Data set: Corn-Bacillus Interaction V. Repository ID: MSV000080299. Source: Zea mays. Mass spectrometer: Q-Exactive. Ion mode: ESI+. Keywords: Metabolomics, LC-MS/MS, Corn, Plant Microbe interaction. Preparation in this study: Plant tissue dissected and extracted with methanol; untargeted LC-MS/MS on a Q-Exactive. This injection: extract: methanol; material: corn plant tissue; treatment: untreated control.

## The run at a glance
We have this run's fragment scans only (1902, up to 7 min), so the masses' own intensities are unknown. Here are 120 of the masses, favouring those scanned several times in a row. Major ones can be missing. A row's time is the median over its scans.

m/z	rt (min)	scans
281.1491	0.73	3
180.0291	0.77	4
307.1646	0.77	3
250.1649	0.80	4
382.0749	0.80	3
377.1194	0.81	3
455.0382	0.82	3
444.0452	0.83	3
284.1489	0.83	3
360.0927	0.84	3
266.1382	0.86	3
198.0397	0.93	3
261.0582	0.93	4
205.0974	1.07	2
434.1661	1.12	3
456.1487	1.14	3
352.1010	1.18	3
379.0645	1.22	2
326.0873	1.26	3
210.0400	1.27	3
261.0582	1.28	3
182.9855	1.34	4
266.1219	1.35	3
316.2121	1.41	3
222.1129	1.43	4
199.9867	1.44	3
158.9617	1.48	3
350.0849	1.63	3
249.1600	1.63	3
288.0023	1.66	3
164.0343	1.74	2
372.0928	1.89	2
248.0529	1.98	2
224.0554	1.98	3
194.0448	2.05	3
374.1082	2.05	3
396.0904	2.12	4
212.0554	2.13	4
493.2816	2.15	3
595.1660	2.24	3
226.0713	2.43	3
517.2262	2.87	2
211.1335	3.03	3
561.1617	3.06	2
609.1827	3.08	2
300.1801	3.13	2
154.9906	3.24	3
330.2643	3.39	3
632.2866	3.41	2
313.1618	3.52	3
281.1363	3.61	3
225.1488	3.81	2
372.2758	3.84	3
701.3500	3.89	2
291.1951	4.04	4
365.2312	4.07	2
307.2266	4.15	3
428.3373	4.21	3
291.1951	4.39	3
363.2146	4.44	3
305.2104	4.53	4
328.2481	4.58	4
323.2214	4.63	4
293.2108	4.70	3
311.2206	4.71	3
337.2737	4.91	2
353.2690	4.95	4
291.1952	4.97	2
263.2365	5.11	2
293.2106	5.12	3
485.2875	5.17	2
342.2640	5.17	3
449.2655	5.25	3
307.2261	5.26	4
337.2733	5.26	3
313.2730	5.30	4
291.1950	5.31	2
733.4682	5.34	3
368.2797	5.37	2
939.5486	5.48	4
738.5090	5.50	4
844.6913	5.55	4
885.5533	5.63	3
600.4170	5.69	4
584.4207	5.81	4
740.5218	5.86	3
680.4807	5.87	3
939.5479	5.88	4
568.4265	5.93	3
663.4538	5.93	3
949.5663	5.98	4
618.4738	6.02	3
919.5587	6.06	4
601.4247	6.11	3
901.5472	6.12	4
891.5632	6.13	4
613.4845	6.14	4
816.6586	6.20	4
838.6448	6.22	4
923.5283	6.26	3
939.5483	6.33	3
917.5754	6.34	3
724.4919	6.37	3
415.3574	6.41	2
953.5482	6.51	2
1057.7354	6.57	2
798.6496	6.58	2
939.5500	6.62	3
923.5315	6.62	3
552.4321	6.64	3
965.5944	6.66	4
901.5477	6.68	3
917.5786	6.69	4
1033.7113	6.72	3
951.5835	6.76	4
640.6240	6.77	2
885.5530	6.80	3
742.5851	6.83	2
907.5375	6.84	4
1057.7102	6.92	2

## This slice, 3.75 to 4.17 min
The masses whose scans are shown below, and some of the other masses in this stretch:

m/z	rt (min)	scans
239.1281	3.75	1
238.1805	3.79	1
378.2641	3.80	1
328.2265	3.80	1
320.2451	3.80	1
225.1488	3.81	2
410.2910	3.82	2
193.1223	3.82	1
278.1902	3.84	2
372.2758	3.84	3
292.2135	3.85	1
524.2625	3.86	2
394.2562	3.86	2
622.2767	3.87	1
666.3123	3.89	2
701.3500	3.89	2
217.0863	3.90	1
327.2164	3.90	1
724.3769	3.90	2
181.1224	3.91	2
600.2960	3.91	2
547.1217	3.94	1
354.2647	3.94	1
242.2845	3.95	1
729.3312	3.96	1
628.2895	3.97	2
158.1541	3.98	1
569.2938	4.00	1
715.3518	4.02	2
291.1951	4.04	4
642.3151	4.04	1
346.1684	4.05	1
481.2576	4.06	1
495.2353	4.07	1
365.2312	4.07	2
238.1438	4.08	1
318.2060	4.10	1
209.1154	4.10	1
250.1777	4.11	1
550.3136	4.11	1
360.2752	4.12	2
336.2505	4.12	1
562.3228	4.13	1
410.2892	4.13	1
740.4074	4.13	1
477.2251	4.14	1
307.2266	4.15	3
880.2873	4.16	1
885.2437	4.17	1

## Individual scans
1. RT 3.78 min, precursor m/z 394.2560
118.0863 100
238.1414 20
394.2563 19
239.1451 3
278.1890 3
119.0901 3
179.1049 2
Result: Ion formula probably C20H37NNaO5+. This ion alone may not settle the call. Estimated probability 0.66.

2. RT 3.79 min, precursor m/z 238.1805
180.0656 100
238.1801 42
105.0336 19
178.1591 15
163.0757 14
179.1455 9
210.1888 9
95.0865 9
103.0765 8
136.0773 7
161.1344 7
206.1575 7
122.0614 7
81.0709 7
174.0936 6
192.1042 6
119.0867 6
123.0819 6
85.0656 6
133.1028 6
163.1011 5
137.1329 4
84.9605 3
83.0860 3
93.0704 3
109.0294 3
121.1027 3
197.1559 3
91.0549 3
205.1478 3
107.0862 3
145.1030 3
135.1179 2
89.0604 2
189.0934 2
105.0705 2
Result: Neutral losses: C2H4O2 to 178.1591. Ion formula probably C14H24NO2+. This scan alone may not settle the call. Much of the strong signal is not assigned to this ion.

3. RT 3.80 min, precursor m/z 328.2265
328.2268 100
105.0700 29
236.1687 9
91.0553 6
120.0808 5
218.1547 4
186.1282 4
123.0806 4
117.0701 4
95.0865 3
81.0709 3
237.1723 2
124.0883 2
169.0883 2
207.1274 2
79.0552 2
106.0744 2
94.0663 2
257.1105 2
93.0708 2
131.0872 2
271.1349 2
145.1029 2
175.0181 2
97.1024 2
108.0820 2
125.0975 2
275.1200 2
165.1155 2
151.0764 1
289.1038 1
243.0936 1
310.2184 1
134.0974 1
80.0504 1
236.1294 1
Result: Fragment formulas: 120.0808 C8H10N+, 105.0700 C8H9+. Formula only (level 4): C21H29NO2, [M+H]+.

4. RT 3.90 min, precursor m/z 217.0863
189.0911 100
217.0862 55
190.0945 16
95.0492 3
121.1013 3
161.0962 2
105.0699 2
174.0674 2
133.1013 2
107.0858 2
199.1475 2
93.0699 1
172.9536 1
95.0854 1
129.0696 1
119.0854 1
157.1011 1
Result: Ion formula C13H13O3+; adduct and structure open. Estimated probability 1.00.

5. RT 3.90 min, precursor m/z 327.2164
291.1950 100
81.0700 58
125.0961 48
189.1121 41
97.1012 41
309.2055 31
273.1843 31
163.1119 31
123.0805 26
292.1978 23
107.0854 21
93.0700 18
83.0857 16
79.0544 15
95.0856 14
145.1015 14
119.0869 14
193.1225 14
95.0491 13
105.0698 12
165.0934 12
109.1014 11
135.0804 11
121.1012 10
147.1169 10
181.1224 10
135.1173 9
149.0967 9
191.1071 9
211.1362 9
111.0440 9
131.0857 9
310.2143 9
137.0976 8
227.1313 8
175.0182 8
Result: Assigned ions: 291.1950 C18H27O3+, 81.0700 C6H9+. Ion C18H31O5+, likely [M+H]+ of C18H30O5; structure open. Estimated probability 0.76.

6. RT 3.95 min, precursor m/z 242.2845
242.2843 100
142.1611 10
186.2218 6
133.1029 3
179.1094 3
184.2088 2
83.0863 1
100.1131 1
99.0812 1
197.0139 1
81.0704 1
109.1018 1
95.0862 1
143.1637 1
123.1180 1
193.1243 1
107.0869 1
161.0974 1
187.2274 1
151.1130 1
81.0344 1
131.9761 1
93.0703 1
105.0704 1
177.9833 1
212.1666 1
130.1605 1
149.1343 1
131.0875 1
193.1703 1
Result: Neutral losses: C4H8 to 186.2218. Assigned ions: 186.2218 C12H28N+, 100.1131 C6H14N+, 83.0863 C6H11+. Ion formula C16H36N+; adduct and structure open.

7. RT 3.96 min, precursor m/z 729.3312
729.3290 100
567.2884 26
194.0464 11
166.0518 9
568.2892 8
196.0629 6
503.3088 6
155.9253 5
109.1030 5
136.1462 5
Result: Ion formula probably C33H54NaO16+. This scan alone may not settle the call.

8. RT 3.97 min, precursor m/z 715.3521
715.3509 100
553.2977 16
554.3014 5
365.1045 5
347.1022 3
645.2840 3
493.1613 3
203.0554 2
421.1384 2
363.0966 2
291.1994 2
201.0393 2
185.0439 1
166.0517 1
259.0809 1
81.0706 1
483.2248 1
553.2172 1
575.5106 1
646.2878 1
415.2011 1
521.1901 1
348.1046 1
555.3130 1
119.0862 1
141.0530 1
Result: Neutral losses: C6H10O5 to 553.2977. Ion C33H56NaO15+, likely [M+Na]+ of C33H56O15; structure open. This scan alone may not settle the call. Estimated probability 0.90.

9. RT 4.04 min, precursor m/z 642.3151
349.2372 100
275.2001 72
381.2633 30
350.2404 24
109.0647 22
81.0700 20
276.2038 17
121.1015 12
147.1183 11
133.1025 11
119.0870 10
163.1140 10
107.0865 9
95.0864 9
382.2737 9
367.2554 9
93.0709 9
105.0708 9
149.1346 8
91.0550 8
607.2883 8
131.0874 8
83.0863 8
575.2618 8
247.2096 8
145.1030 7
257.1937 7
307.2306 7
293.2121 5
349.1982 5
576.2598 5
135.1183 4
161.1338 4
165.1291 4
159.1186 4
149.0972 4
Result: By mass alone: 105.0708 C8H9+, 95.0864 C7H11+, 91.0550 C7H7+, 83.0863 C6H11+, 81.0700 C6H9+.

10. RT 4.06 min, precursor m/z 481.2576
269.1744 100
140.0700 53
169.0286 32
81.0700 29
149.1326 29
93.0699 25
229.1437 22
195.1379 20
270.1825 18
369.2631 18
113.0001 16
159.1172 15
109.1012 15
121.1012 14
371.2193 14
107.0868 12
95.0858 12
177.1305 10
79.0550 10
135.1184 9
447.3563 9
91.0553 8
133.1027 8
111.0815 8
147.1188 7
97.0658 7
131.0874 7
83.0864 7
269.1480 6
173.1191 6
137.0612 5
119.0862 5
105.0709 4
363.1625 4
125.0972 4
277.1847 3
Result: By mass alone: 159.1172 C12H15+, 149.1326 C11H17+, 109.1012 C8H13+, 93.0699 C7H9+, 81.0700 C6H9+.

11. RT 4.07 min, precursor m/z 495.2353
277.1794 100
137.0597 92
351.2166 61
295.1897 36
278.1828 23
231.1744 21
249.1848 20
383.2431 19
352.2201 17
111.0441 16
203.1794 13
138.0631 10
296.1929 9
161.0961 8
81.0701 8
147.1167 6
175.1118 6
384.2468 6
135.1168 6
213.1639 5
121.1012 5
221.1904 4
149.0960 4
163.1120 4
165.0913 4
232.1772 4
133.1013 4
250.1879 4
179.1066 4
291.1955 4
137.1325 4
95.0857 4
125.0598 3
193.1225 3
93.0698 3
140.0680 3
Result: By mass alone: 147.1167 C11H15+, 135.1168 C10H15+, 81.0701 C6H9+.

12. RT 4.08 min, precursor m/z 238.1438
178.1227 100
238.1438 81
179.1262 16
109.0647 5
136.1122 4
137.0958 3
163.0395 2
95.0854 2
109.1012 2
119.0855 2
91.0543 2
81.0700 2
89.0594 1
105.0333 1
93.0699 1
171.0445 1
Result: Neutral losses: C2H4O2 to 178.1227. Ion C13H20NO3+, likely [M+H]+ of C13H19NO3; structure open. Estimated probability 0.77.

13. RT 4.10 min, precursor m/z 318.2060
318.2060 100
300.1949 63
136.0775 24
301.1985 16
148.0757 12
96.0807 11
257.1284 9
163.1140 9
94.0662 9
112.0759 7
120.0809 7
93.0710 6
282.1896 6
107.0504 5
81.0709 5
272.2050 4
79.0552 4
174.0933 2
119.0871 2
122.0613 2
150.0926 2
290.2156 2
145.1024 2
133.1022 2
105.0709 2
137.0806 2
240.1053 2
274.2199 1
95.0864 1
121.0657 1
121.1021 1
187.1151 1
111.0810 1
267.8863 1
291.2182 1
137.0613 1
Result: Neutral losses: H2O to 300.1949. Ion formula probably C19H28NO3+. This scan alone may not settle the call. Estimated probability 0.87.

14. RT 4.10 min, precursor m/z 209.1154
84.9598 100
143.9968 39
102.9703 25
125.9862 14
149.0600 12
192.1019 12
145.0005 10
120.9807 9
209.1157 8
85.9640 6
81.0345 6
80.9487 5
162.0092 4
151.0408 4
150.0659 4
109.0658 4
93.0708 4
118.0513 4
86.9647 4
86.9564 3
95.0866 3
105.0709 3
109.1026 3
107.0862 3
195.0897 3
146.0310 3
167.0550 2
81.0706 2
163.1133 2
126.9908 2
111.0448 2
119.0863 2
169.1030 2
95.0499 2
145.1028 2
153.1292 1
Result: Ion formula probably C10H18NaO3+. The call may need more than this one scan. Much of the strong signal is not assigned to this ion.

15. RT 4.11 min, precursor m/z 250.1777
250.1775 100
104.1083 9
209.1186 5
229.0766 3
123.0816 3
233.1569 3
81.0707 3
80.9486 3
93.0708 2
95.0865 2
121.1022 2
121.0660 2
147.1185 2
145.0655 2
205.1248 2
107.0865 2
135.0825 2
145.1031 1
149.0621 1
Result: Ion formula C13H25NNaO2+; adduct and structure open. This ion alone may not settle the call.

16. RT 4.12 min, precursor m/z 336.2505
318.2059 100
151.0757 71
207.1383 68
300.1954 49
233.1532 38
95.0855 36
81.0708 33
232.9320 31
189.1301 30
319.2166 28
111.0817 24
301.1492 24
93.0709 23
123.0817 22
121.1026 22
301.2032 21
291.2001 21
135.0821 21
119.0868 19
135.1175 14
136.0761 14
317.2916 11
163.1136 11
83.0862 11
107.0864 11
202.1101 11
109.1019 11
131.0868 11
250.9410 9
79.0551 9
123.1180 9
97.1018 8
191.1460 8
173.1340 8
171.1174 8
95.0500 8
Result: Ion C20H34NO3+, likely [M+NH4]+ of C20H30O3; structure open.

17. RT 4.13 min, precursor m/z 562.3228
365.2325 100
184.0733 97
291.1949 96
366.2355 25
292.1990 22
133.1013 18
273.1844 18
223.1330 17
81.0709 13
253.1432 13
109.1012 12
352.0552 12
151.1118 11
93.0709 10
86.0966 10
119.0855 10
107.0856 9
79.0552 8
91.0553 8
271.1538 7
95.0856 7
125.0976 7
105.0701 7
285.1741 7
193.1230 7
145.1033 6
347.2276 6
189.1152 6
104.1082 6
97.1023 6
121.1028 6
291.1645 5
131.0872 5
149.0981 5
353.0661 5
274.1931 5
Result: By mass alone: 133.1013 C10H13+, 119.0855 C9H11+, 109.1012 C8H13+, 107.0856 C8H11+, 86.0966 C5H12N+.

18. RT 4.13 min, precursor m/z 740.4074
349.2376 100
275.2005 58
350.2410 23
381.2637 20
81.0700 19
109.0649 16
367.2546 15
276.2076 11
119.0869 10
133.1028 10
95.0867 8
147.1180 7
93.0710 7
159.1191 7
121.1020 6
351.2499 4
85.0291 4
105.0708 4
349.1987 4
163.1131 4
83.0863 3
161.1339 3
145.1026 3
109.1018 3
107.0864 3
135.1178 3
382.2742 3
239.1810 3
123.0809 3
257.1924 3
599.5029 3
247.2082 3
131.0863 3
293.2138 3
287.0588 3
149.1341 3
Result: Ion C34H62NO16+, likely [M+NH4]+ of C34H58O16; structure open. Estimated probability 0.75.

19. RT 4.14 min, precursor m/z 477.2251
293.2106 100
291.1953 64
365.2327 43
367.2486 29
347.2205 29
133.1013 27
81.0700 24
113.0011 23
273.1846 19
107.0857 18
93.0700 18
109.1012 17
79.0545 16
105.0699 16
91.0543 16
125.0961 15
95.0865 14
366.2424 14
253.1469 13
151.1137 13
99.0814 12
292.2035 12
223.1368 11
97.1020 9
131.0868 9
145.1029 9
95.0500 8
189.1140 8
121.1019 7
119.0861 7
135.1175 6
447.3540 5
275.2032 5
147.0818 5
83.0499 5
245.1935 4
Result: By mass alone: 133.1013 C10H13+, 109.1012 C8H13+, 107.0857 C8H11+, 93.0700 C7H9+, 81.0700 C6H9+.

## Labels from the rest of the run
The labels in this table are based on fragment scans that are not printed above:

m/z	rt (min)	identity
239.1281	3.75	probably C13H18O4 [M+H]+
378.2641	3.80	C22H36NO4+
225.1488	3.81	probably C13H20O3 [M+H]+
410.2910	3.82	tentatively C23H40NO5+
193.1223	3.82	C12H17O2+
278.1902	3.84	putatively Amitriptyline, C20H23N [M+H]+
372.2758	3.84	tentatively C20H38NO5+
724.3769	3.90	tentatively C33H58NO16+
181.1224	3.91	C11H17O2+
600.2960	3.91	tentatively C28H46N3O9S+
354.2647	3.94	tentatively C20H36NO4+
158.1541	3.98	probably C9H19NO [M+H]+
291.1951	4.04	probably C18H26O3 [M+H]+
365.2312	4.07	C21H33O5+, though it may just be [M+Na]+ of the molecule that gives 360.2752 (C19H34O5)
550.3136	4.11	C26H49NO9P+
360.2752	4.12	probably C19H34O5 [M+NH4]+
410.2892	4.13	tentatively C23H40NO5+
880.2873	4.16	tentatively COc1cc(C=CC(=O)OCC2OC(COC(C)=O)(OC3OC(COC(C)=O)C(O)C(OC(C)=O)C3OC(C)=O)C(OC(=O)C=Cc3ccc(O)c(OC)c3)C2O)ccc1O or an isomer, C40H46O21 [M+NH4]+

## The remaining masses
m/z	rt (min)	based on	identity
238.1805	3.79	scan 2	tentatively C14H24NO2+ (the spectrum may be mixed)
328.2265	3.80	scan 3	probably C21H29NO2 [M+H]+
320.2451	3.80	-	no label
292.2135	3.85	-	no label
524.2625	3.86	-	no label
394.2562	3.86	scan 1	tentatively C20H37NNaO5+
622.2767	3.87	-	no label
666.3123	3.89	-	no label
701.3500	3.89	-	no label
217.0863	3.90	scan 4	C13H13O3+
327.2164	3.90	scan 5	probably C18H30O5 [M+H]+
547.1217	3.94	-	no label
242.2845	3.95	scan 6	probably C16H36N+
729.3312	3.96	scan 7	tentatively C33H54NaO16+
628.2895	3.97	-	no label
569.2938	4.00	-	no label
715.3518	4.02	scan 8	probably C33H56O15 [M+Na]+
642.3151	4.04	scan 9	no label
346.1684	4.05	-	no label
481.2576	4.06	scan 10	no label
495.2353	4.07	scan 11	no label
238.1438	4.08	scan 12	probably C13H19NO3 [M+H]+
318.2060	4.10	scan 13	tentatively C19H28NO3+
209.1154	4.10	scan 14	tentatively C10H18NaO3+ (the spectrum may be mixed)
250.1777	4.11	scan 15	probably C13H25NNaO2+
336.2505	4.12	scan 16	probably C20H30O3 [M+NH4]+
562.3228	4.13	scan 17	no label
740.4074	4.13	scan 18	probably C34H58O16 [M+NH4]+
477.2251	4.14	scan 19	no label
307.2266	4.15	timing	probably [M+H-2H2O]+ of the molecule that gives 360.2752 (C19H34O5)
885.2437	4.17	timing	probably [M+Na]+ of the molecule that gives 880.2873 (C40H46O21)

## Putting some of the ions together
- At 4.12 min, 2 masses probably come from one molecule, C19H34O5: 360.2752 [M+NH4]+ and 307.2266 [M+H-2H2O]+.
- At 4.16 min, 2 masses probably come from one molecule, tentatively COc1cc(C=CC(=O)OCC2OC(COC(C)=O)(OC3OC(COC(C)=O)C(O)C(OC(C)=O)C3OC(C)=O)C(OC(=O)C=Cc3ccc(O)c(OC)c3)C2O)ccc1O or an isomer (C40H46O21): 880.2873 [M+NH4]+ and 885.2437 [M+Na]+.